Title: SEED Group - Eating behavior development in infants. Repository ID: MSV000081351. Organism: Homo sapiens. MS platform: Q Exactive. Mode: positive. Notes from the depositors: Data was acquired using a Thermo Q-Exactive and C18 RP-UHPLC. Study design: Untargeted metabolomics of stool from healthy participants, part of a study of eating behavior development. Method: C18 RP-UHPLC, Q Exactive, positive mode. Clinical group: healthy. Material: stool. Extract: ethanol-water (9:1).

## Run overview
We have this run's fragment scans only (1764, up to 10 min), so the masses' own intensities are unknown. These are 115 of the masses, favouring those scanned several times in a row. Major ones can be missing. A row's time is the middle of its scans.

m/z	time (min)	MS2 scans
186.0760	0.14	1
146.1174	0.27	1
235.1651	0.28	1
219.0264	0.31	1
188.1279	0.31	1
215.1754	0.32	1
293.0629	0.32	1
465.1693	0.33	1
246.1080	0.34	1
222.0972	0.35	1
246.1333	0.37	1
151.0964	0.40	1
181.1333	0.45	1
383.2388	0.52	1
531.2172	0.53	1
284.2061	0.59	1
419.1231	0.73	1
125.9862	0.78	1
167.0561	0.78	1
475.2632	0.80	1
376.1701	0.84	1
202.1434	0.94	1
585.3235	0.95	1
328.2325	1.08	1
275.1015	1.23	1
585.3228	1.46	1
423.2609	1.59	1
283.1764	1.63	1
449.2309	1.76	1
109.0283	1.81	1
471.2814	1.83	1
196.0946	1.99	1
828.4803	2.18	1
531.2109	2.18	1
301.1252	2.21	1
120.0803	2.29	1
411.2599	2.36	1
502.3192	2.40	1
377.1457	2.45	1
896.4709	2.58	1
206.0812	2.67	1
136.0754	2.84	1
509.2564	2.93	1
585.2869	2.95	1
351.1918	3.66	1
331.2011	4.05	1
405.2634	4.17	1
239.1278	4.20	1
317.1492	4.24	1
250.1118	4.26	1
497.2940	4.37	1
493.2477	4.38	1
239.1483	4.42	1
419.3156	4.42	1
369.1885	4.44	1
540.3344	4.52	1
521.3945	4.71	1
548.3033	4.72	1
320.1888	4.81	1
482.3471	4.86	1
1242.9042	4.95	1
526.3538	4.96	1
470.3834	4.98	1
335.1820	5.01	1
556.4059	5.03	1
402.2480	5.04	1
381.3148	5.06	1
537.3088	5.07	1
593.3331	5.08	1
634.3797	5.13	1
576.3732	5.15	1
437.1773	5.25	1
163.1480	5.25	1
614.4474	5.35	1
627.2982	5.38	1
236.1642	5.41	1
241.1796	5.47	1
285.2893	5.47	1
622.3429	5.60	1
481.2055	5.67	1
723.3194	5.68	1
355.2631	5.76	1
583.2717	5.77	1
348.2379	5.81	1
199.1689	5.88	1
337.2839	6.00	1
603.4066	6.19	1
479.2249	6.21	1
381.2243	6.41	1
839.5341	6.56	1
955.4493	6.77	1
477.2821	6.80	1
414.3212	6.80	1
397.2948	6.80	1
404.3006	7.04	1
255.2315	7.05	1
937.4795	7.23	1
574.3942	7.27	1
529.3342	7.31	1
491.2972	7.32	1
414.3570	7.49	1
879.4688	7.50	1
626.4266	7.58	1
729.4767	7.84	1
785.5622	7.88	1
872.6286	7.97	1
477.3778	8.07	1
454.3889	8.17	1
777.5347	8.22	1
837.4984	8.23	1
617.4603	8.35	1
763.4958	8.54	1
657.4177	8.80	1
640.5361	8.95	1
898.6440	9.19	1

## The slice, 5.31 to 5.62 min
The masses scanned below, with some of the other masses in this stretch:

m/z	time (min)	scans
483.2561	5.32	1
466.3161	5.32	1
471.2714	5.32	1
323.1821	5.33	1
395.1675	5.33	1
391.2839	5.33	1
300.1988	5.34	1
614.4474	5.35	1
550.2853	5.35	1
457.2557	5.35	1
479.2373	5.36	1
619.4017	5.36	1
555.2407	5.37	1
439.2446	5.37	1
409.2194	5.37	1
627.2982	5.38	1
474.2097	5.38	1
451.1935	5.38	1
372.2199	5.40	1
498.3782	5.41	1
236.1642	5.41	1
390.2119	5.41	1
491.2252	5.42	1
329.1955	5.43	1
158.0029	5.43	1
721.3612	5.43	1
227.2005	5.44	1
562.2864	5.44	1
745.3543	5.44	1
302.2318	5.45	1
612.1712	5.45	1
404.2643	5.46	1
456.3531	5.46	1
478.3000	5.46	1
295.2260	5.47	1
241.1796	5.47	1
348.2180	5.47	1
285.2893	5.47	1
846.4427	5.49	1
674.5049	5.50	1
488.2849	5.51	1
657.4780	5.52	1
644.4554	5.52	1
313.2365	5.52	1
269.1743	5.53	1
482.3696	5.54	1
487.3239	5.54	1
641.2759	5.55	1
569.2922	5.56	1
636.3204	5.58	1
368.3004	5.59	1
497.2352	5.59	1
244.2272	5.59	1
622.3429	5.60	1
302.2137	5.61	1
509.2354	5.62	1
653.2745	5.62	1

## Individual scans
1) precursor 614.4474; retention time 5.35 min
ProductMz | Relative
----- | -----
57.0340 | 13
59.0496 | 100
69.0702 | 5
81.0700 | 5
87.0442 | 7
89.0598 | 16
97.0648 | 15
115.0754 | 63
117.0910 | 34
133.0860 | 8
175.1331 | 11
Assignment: C30H64NO11+; most likely C30H60O11 as [M+NH4]+. No structure assigned. Likely class: Organooxygen compounds.
Ranked candidates for C30H60O11 [M+NH4]+:
- CC(O)COC(C)COC(C)COC(C)COC(C)COC(C)COC(C)COC(C)COC(C)COCC1CO1 (in silico) (16%)
- CC(CO)OCC(C)OCC(C)OCC(C)OCC(C)OCC(C)OCC(C)OCC(C)OCC(C)OCC1CO1 (in silico) (6%)
- something else (78%)
Peak formulas, by exact mass:
- 57.0340: C3H5O+
- 59.0496: C3H7O+
- 69.0702: C5H9+
- 81.0700: C6H9+
- 87.0442: C4H7O2+
- 89.0598: C4H9O2+
- 97.0648: C6H9O+
- 115.0754: C6H11O2+
- 117.0910: C6H13O2+
- 175.1331: C9H19O3+

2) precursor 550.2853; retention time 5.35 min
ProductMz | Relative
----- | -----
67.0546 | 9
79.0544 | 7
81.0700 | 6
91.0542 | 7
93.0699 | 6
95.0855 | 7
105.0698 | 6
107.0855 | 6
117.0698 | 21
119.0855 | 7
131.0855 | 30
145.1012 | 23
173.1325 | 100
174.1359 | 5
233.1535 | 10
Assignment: C25H44NO12+; most likely C25H40O12 as [M+NH4]+. No structure assigned.
Peak formulas, by exact mass:
- 67.0546: C5H7+
- 79.0544: C6H7+
- 81.0700: C6H9+
- 91.0542: C7H7+
- 93.0699: C7H9+
- 95.0855: C7H11+
- 105.0698: C8H9+
- 107.0855: C8H11+
- 117.0698: C9H9+
- 119.0855: C9H11+
- 131.0855: C10H11+
- 145.1012: C11H13+
- 173.1325: C13H17+
- 233.1535: C15H21O2+

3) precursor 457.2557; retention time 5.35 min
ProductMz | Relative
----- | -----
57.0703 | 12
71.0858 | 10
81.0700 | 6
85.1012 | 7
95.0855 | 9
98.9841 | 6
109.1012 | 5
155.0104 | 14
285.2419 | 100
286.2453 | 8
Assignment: A weak lead: LPG 14:0, C20H41O9P, [M+H]+.
Peak formulas, by exact mass:
- 57.0703: C4H9+
- 71.0858: C5H11+
- 81.0700: C6H9+
- 85.1012: C6H13+
- 95.0855: C7H11+
- 98.9841: H4O4P+
- 109.1012: C8H13+
- 155.0104: C3H8O5P+
- 285.2419: C17H33O3+

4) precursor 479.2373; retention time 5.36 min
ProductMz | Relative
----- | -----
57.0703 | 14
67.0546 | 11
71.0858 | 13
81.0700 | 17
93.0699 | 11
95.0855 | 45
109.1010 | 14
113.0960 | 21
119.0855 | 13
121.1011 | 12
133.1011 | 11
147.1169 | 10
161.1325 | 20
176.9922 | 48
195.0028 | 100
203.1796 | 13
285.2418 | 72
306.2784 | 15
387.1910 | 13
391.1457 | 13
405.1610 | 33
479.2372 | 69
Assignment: Elutes with scan 3, and together they fit one molecule, C20H41O9P, as [M+H]+ there and [M+Na]+ here. The ion is then C20H41NaO9P+.
Peak formulas, by exact mass:
- 57.0703: C4H9+
- 67.0546: C5H7+
- 71.0858: C5H11+
- 81.0700: C6H9+
- 93.0699: C7H9+
- 95.0855: C7H11+
- 109.1010: C8H13+
- 113.0960: C7H13O+
- 119.0855: C9H11+
- 121.1011: C9H13+
- 147.1169: C11H15+
- 161.1325: C12H17+
- 176.9922: C3H7NaO5P+
- 195.0028: C3H9NaO6P+
- 203.1796: C15H23+
- 285.2418: C17H33O3+
- 387.1910: C17H33NaO6P+
- 479.2372: precursor

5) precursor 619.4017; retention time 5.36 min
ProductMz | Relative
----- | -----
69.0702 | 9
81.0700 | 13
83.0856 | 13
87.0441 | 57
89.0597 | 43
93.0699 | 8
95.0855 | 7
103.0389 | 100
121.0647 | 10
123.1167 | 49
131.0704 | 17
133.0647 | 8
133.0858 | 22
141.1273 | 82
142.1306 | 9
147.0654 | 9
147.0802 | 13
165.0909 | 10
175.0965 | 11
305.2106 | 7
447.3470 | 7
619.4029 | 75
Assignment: Comes out with scan 1, and the two masses fit one molecule, C30H60O11, as [M+NH4]+ there and [M+Na]+ here. The ion is then C30H60NaO11+.
Peak formulas, by exact mass:
- 69.0702: C5H9+
- 81.0700: C6H9+
- 83.0856: C6H11+
- 87.0441: C4H7O2+
- 89.0597: C4H9O2+
- 93.0699: C7H9+
- 95.0855: C7H11+
- 103.0389: C4H7O3+
- 121.0647: C8H9O+
- 123.1167: C9H15+
- 131.0704: C6H11O3+
- 133.0647: C9H9O+
- 141.1273: C9H17O+
- 147.0654: C6H11O4+
- 147.0802: C10H11O+
- 165.0909: C10H13O2+
- 175.0965: C8H15O4+
- 305.2106: C19H29O3+
- 447.3470: C28H47O4+
- 619.4029: precursor

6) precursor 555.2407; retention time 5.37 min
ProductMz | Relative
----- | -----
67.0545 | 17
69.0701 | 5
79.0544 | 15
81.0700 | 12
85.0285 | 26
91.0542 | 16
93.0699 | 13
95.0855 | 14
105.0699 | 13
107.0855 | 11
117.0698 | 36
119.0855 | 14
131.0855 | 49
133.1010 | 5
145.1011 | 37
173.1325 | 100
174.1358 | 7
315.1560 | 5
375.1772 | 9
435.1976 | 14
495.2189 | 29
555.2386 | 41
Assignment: Elutes with scan 2, and together they fit one molecule, C25H40O12, as [M+NH4]+ there and [M+Na]+ here. That would make the ion C25H40NaO12+.
Peak formulas, by exact mass:
- 67.0545: C5H7+
- 69.0701: C5H9+
- 79.0544: C6H7+
- 81.0700: C6H9+
- 85.0285: C4H5O2+
- 91.0542: C7H7+
- 93.0699: C7H9+
- 95.0855: C7H11+
- 105.0699: C8H9+
- 107.0855: C8H11+
- 117.0698: C9H9+
- 119.0855: C9H11+
- 131.0855: C10H11+
- 145.1011: C11H13+
- 173.1325: C13H17+
- 315.1560: C17H24NaO4+
- 375.1772: C19H28NaO6+
- 435.1976: C21H32NaO8+
- 495.2189: C23H36NaO10+
- 555.2386: precursor

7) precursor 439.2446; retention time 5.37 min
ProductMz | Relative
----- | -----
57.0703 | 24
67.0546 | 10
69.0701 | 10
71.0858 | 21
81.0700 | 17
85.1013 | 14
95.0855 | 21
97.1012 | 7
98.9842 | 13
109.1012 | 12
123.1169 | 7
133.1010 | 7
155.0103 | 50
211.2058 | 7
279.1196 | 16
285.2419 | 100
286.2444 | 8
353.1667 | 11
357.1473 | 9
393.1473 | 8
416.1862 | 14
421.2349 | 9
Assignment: Comes out with scan 3, and the two masses fit one molecule, C20H41O9P, as [M+H]+ there and [M+H-H2O]+ here. A weak lead: LPG 14:0, C20H41O9P, [M+H-H2O]+.
Peak formulas, by exact mass:
- 57.0703: C4H9+
- 67.0546: C5H7+
- 69.0701: C5H9+
- 71.0858: C5H11+
- 81.0700: C6H9+
- 85.1013: C6H13+
- 95.0855: C7H11+
- 97.1012: C7H13+
- 98.9842: H4O4P+
- 109.1012: C8H13+
- 123.1169: C9H15+
- 155.0103: C3H8O5P+
- 211.2058: C14H27O+
- 285.2419: C17H33O3+
- 421.2349: C20H38O7P+

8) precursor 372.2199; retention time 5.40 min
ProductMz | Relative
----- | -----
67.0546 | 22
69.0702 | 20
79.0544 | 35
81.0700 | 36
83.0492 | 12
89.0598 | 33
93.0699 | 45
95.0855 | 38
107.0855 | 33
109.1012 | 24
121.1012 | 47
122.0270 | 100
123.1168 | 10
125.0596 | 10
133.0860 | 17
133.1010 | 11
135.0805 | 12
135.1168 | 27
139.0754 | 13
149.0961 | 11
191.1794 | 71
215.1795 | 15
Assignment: C19H34NO4S+; most likely C19H33NO4S as [M+H]+. No structure assigned.
Ranked candidates for C19H33NO4S [M+H]+:
- CCCCCCCCCC=CC=CC(CC(=O)O)SCC(N)C(=O)O (in silico) (10%)
- something else (90%)
Peak formulas, by exact mass:
- 67.0546: C5H7+
- 69.0702: C5H9+
- 79.0544: C6H7+
- 81.0700: C6H9+
- 83.0492: C5H7O+
- 93.0699: C7H9+
- 95.0855: C7H11+
- 107.0855: C8H11+
- 109.1012: C8H13+
- 121.1012: C9H13+
- 122.0270: C3H8NO2S+
- 123.1168: C9H15+
- 125.0596: C7H9O2+
- 135.0805: C9H11O+
- 135.1168: C10H15+
- 139.0754: C8H11O2+
- 149.0961: C10H13O+
- 191.1794: C14H23+
- 215.1795: C16H23+

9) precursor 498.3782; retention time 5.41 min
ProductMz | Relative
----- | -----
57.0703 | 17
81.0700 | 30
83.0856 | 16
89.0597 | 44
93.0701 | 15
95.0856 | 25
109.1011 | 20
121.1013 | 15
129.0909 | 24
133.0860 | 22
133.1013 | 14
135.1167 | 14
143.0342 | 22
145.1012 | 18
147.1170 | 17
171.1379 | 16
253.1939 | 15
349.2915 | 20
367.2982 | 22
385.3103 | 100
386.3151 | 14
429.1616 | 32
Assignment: C28H52NO6+; most likely C28H48O6 as [M+NH4]+. No structure assigned.
Peak formulas, by exact mass:
- 57.0703: C4H9+
- 81.0700: C6H9+
- 83.0856: C6H11+
- 93.0701: C7H9+
- 95.0856: C7H11+
- 109.1011: C8H13+
- 121.1013: C9H13+
- 129.0909: C7H13O2+
- 135.1167: C10H15+
- 143.0342: C6H7O4+
- 145.1012: C11H13+
- 147.1170: C11H15+
- 171.1379: C10H19O2+
- 253.1939: C19H25+
- 367.2982: C26H39O+
- 385.3103: C26H41O2+

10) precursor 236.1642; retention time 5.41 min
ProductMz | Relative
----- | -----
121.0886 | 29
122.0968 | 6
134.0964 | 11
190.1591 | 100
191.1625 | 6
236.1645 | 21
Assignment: C14H22NO2+; most likely C14H21NO2 as [M+H]+. No structure assigned. Likely class: Carboxylic acids and derivatives.
Ranked candidates for C14H21NO2 [M+H]+:
- 2-(2,6-dimethylanilino)-4-methylpentanoic acid, Cc1cccc(C)c1NC(CC(C)C)C(=O)O (11%)
- 2-(3,5-dimethylanilino)-4-methylpentanoic acid, Cc1cc(C)cc(NC(CC(C)C)C(=O)O)c1 (6%)
- something else (83%)
Peak formulas, by exact mass:
- 121.0886: C8H11N+•
- 122.0968: C8H12N+
- 134.0964: C9H12N+
- 190.1591: C13H20N+
- 236.1645: precursor

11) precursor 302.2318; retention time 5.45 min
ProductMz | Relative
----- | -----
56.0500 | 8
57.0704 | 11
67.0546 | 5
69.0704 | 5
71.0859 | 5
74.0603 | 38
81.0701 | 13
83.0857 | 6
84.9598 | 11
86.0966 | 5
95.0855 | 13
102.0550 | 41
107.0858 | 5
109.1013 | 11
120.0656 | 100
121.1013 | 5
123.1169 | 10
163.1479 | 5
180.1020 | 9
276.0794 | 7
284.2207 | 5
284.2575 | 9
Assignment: C16H32NO4+; most likely C16H31NO4 as [M+H]+. No structure assigned.
Ranked candidates for C16H31NO4 [M+H]+:
- Thr-C12:0, CCCCCCCCCCCC(=O)NC(C(=O)O)C(C)O (21%)
- something else (79%)
Peak formulas, by exact mass:
- 56.0500: C3H6N+
- 57.0704: C4H9+
- 67.0546: C5H7+
- 69.0704: C5H9+
- 71.0859: C5H11+
- 74.0603: C3H8NO+
- 81.0701: C6H9+
- 83.0857: C6H11+
- 86.0966: C5H12N+
- 95.0855: C7H11+
- 102.0550: C4H8NO2+
- 107.0858: C8H11+
- 109.1013: C8H13+
- 120.0656: C4H10NO3+
- 121.1013: C9H13+
- 123.1169: C9H15+
- 163.1479: C12H19+
- 284.2207: C16H30NO3+

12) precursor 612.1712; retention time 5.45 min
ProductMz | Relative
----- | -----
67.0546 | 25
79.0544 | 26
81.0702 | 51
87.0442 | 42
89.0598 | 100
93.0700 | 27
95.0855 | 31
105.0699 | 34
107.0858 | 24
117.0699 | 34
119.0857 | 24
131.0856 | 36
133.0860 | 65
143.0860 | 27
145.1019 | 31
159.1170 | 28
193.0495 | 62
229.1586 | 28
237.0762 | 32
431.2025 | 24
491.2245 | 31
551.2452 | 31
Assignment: C30H30NO13+; most likely C30H26O13 as [M+NH4]+. No structure assigned. Likely class: Carboxylic acids and derivatives.
Ranked candidates for C30H26O13 [M+NH4]+:
- O=C(O)c1ccc(C(=O)OCCOC(=O)c2ccc(C(=O)OCCOC(=O)c3ccc(C(=O)OCCO)cc3)cc2)cc1 (12%)
- O=C(O)c1ccccc1C(=O)OCCOC(=O)c1ccccc1C(=O)OCCOC(=O)c1ccccc1C(=O)OCCO (in silico) (3%)
- something else (85%)
Peak formulas, by exact mass:
- 67.0546: C5H7+
- 79.0544: C6H7+
- 81.0702: C6H9+
- 87.0442: C4H7O2+
- 89.0598: C4H9O2+
- 93.0700: C7H9+
- 95.0855: C7H11+
- 105.0699: C8H9+
- 107.0858: C8H11+
- 117.0699: C9H9+
- 119.0857: C9H11+
- 131.0856: C10H11+
- 143.0860: C11H11+
- 145.1019: C11H13+
- 159.1170: C12H15+
- 193.0495: C10H9O4+
- 229.1586: C16H21O+
- 237.0762: C12H13O5+

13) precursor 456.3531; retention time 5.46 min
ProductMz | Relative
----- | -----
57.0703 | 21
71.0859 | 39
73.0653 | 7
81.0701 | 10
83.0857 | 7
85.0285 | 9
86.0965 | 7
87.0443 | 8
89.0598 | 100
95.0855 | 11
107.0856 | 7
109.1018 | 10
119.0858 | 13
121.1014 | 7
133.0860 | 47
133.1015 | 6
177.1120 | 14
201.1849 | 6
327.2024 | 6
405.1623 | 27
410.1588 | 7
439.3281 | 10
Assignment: C22H50NO8+; most likely C22H46O8 as [M+NH4]+. No structure assigned. Likely class: Organooxygen compounds.
Ranked candidates for C22H46O8 [M+NH4]+:
- CCCCCCCCOCCOCCOCCOCCOCCOCCOCCO (26%)
- CCCCC(CC)COCCOCCOCCOCCOCCOCCOCCO (4%)
- something else (70%)
Peak formulas, by exact mass:
- 57.0703: C4H9+
- 71.0859: C5H11+
- 73.0653: C4H9O+
- 81.0701: C6H9+
- 83.0857: C6H11+
- 85.0285: C4H5O2+
- 87.0443: C4H7O2+
- 89.0598: C4H9O2+
- 95.0855: C7H11+
- 107.0856: C8H11+
- 109.1018: C8H13+
- 119.0858: C9H11+
- 121.1014: C9H13+
- 177.1120: C8H17O4+
- 201.1849: C12H25O2+
- 327.2024: C14H31O8+
- 439.3281: C22H47O8+

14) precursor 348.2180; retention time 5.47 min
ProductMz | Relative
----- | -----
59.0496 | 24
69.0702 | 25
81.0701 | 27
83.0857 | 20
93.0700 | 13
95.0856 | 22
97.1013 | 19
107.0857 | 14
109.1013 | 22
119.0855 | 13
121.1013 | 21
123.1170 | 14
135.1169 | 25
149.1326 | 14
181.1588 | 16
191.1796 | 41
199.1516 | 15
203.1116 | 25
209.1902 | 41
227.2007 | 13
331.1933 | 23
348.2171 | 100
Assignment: Ranked ion formulas (unconfirmed): C20H30NO4+, score 0.47. Small ions: 149.1326 C11H17+, 135.1169 C10H15+, 123.1170 C9H15+, 121.1013 C9H13+, 119.0855 C9H11+, 109.1013 C8H13+, 107.0857 C8H11+, 97.1013 C7H13+, 95.0856 C7H11+, 93.0700 C7H9+, 83.0857 C6H11+, 81.0701 C6H9+, 69.0702 C5H9+, 59.0496 C3H7O+.

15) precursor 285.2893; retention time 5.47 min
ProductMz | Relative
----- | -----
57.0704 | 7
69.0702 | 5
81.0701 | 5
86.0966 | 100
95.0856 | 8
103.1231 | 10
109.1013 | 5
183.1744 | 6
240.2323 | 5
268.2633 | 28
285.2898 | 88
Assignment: C17H37N2O+; most likely C17H36N2O as [M+H]+. No structure assigned.
Peak formulas, by exact mass:
- 57.0704: C4H9+
- 69.0702: C5H9+
- 81.0701: C6H9+
- 86.0966: C5H12N+
- 95.0856: C7H11+
- 103.1231: C5H15N2+
- 109.1013: C8H13+
- 183.1744: C12H23O+
- 240.2323: C15H30NO+
- 268.2633: C17H34NO+
- 285.2898: precursor

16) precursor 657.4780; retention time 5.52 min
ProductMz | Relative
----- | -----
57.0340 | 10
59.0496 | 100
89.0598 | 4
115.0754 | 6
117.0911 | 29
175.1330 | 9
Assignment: Best structure, with high confidence: PPG (11), CC(O)COC(C)COC(C)COC(C)COC(C)COC(C)COC(C)COC(C)COC(C)COC(C)COC(C)CO (C33H68O12, [M+H]+).
Ranked candidates for C33H68O12 [M+H]+:
- PPG (11), CC(O)COC(C)COC(C)COC(C)COC(C)COC(C)COC(C)COC(C)COC(C)COC(C)COC(C)CO (92%)
- something else (8%)
Peak formulas, by exact mass:
- 57.0340: C3H5O+
- 59.0496: C3H7O+
- 89.0598: C4H9O2+
- 115.0754: C6H11O2+
- 117.0911: C6H13O2+
- 175.1330: C9H19O3+

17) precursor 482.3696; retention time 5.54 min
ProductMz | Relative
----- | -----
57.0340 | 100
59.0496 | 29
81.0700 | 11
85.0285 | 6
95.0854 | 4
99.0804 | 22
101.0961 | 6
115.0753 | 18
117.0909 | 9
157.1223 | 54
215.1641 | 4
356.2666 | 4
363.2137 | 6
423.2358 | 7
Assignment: C24H52NO8+; most likely C24H48O8 as [M+NH4]+. No structure assigned.
Ranked candidates for C24H48O8 [M+NH4]+:
- C=CCOCC(C)OCC(C)OCC(C)OCC(C)OCC(C)OCC(C)OCC(C)O (in silico) (10%)
- 1,5,9,13,17,21,25,29-octaoxacyclodotriacontane, C1COCCCOCCCOCCCOCCCOCCCOCCCOCCCOC1 (8%)
- something else (82%)
Peak formulas, by exact mass:
- 57.0340: C3H5O+
- 59.0496: C3H7O+
- 81.0700: C6H9+
- 85.0285: C4H5O2+
- 95.0854: C7H11+
- 99.0804: C6H11O+
- 101.0961: C6H13O+
- 115.0753: C6H11O2+
- 117.0909: C6H13O2+
- 157.1223: C9H17O2+
- 215.1641: C12H23O3+

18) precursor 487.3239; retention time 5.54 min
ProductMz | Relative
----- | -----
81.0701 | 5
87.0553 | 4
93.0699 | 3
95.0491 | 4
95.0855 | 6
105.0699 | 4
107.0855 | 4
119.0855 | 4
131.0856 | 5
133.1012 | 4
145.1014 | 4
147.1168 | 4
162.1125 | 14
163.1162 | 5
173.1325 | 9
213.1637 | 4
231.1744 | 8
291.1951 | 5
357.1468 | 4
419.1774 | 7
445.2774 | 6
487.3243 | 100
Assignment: Comes out with scan 17, and together they fit one molecule, C24H48O8, as [M+NH4]+ there and [M+Na]+ here. That would make the ion C24H48NaO8+.
Peak formulas, by exact mass:
- 81.0701: C6H9+
- 93.0699: C7H9+
- 95.0491: C6H7O+
- 95.0855: C7H11+
- 105.0699: C8H9+
- 107.0855: C8H11+
- 119.0855: C9H11+
- 131.0856: C10H11+
- 145.1014: C11H13+
- 147.1168: C11H15+
- 173.1325: C13H17+
- 213.1637: C16H21+
- 231.1744: C16H23O+
- 445.2774: C21H42NaO8+
- 487.3243: precursor

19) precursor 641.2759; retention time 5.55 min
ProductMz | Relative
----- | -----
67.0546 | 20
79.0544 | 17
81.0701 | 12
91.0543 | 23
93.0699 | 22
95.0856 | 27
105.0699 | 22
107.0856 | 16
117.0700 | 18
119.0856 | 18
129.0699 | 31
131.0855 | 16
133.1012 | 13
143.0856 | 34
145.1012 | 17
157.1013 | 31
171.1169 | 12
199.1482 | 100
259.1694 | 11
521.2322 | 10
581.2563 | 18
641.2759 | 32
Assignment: Ranked ion formulas (unconfirmed): C26H45N2O16+, score 0.62; C38H41O9+, score 0.10. If C26H45N2O16+: fragment formulas: 581.2563 C24H41N2O14+, 521.2322 C22H37N2O12+, 259.1694 C17H23O2+, 199.1482 C15H19+, 171.1169 C13H15+, 157.1013 C12H13+, 145.1012 C11H13+, 143.0856 C11H11+, 131.0855 C10H11+, 129.0699 C10H9+, 119.0856 C9H11+, 117.0700 C9H9+, 107.0856 C8H11+, 105.0699 C8H9+, 95.0856 C7H11+, 93.0699 C7H9+, 91.0543 C7H7+, 81.0701 C6H9+, 79.0544 C6H7+, 67.0546 C5H7+. Losses from the precursor: C2H4O2 to 581.2563.

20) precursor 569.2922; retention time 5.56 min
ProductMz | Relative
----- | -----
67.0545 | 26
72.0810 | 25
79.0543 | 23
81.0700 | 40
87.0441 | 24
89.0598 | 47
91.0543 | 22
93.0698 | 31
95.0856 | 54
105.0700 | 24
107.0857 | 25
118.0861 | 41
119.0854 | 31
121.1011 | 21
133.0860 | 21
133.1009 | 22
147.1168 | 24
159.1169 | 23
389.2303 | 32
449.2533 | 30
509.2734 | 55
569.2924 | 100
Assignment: Losses from the precursor: C6H12O6 to 389.2303. Small ions: 159.1169 C12H15+, 147.1168 C11H15+, 121.1011 C9H13+, 119.0854 C9H11+, 118.0861 C5H12NO2+, 107.0857 C8H11+, 105.0700 C8H9+, 95.0856 C7H11+, 93.0698 C7H9+, 91.0543 C7H7+, 89.0598 C4H9O2+, 87.0441 C4H7O2+, 81.0700 C6H9+, 79.0543 C6H7+, 72.0810 C4H10N+, 67.0545 C5H7+. Possible markers: 91.0543 (benzyl or tropylium), 89.0598 (polyethylene glycol unit).

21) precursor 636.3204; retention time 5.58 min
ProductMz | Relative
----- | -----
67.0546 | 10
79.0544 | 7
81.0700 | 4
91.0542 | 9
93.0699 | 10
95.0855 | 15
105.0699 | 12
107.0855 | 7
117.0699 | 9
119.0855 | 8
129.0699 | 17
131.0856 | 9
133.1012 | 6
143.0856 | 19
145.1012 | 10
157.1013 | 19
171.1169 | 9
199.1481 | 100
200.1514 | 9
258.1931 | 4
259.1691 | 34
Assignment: Small ions: 171.1169 C13H15+, 157.1013 C12H13+, 145.1012 C11H13+, 143.0856 C11H11+, 131.0856 C10H11+, 129.0699 C10H9+, 119.0855 C9H11+, 117.0699 C9H9+, 107.0855 C8H11+, 105.0699 C8H9+, 95.0855 C7H11+, 93.0699 C7H9+, 91.0542 C7H7+, 79.0544 C6H7+, 67.0546 C5H7+.

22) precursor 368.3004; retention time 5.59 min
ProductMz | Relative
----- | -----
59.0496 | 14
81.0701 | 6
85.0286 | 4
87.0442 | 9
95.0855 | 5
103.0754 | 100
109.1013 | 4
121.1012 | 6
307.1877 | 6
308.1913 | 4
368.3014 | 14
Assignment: Tentatively CCCCOCCOCCOCCOCCOCCOCCCC (C18H38O6, [M+NH4]+). A better scan would help confirm this.
Ranked candidates for C18H38O6 [M+NH4]+:
- CCCCOCCOCCOCCOCCOCCOCCCC (57%)
- something else (43%)
Peak formulas, by exact mass:
- 59.0496: C3H7O+
- 81.0701: C6H9+
- 85.0286: C4H5O2+
- 87.0442: C4H7O2+
- 95.0855: C7H11+
- 103.0754: C5H11O2+
- 109.1013: C8H13+
- 121.1012: C9H13+
- 368.3014: precursor

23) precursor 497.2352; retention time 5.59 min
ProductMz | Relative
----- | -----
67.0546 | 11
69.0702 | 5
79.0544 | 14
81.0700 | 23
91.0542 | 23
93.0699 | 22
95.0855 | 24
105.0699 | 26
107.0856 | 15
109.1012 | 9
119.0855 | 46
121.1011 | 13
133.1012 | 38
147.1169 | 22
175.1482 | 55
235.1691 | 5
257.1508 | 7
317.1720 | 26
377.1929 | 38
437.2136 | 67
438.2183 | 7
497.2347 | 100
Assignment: Ranked ion formulas (unconfirmed): C23H38NaO10+, score 0.14. Losses from the precursor: C2H4O2 to 437.2136, C6H12O6 to 317.1720. Small ions: 147.1169 C11H15+, 121.1011 C9H13+, 119.0855 C9H11+, 109.1012 C8H13+, 107.0856 C8H11+, 105.0699 C8H9+, 95.0855 C7H11+, 93.0699 C7H9+, 91.0542 C7H7+, 81.0700 C6H9+, 79.0544 C6H7+, 69.0702 C5H9+, 67.0546 C5H7+. Possible markers: 91.0542 (benzyl or tropylium).

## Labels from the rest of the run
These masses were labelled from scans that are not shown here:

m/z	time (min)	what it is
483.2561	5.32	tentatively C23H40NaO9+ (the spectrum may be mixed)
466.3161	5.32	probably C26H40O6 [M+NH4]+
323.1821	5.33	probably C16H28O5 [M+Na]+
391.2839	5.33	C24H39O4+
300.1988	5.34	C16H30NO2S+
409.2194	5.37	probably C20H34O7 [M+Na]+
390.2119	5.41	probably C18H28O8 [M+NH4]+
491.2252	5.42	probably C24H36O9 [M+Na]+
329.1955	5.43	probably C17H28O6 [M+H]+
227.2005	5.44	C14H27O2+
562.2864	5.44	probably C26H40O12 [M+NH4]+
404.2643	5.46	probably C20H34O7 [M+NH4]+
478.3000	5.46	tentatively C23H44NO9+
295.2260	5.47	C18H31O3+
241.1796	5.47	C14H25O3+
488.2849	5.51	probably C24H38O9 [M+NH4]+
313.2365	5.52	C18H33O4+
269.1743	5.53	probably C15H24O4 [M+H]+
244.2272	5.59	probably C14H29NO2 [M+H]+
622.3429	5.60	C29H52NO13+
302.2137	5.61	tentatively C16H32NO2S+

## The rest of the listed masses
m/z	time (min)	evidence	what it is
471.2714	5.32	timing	probably [M+Na]+ of the molecule that gives 466.3161 (C26H40O6)
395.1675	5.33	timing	probably [M+Na]+ of the molecule that gives 390.2119 (C18H28O8)
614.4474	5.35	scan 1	probably C30H60O11 [M+NH4]+
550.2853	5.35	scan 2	probably C25H40O12 [M+NH4]+
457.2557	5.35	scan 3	tentatively LPG 14:0, C20H41O9P [M+H]+
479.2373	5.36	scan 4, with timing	probably [M+Na]+ of the molecule that gives 457.2557 (tentatively LPG 14:0)
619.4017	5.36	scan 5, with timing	probably [M+Na]+ of the molecule that gives 614.4474 (C30H60O11)
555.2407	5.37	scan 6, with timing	probably [M+Na]+ of the molecule that gives 550.2853 (C25H40O12)
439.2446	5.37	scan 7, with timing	probably [M+H-H2O]+ of the molecule that gives 457.2557 (tentatively LPG 14:0)
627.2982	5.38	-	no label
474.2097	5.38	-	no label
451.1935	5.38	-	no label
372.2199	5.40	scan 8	probably C19H33NO4S [M+H]+
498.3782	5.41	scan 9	probably C28H48O6 [M+NH4]+
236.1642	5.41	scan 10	probably C14H21NO2 [M+H]+
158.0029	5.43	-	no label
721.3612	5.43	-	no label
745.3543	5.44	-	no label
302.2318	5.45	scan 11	probably C16H31NO4 [M+H]+
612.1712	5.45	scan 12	probably C30H26O13 [M+NH4]+
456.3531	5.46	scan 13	probably C22H46O8 [M+NH4]+
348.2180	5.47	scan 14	no label
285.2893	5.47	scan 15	probably C17H36N2O [M+H]+
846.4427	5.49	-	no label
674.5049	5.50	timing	probably [M+NH4]+ of the molecule that gives 657.4780 (PPG (11)), usually a lab contaminant
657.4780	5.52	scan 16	PPG (11), C33H68O12 [M+H]+, usually a lab contaminant
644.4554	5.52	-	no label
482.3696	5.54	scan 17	probably C24H48O8 [M+NH4]+
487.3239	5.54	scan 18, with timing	probably [M+Na]+ of the molecule that gives 482.3696 (C24H48O8)
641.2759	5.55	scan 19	no label
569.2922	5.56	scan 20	no label
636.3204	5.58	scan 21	no label
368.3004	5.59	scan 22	tentatively CCCCOCCOCCOCCOCCOCCOCCCC, C18H38O6 [M+NH4]+, usually a lab contaminant
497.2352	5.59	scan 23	no label
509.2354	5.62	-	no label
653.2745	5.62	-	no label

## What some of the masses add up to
- At 5.32 min, 2 masses probably come from one molecule, C26H40O6: 466.3161 [M+NH4]+ and 471.2714 [M+Na]+.
- At 5.35 min, 2 masses probably come from one molecule, C30H60O11: 614.4474 [M+NH4]+ and 619.4017 [M+Na]+.
- At 5.35 min, 2 masses probably come from one molecule, C25H40O12: 550.2853 [M+NH4]+ and 555.2407 [M+Na]+.
- At 5.35 min, 3 masses probably come from one molecule, tentatively LPG 14:0 (C20H41O9P): 457.2557 [M+H]+, 479.2373 [M+Na]+ and 439.2446 [M+H-H2O]+.
- At 5.41 min, 2 masses probably come from one molecule, C18H28O8: 390.2119 [M+NH4]+ and 395.1675 [M+Na]+.
- At 5.52 min, 2 masses probably come from one molecule, PPG (11) (C33H68O12), usually a lab contaminant: 657.4780 [M+H]+ and 674.5049 [M+NH4]+.
- At 5.54 min, 2 masses probably come from one molecule, C24H48O8: 482.3696 [M+NH4]+ and 487.3239 [M+Na]+.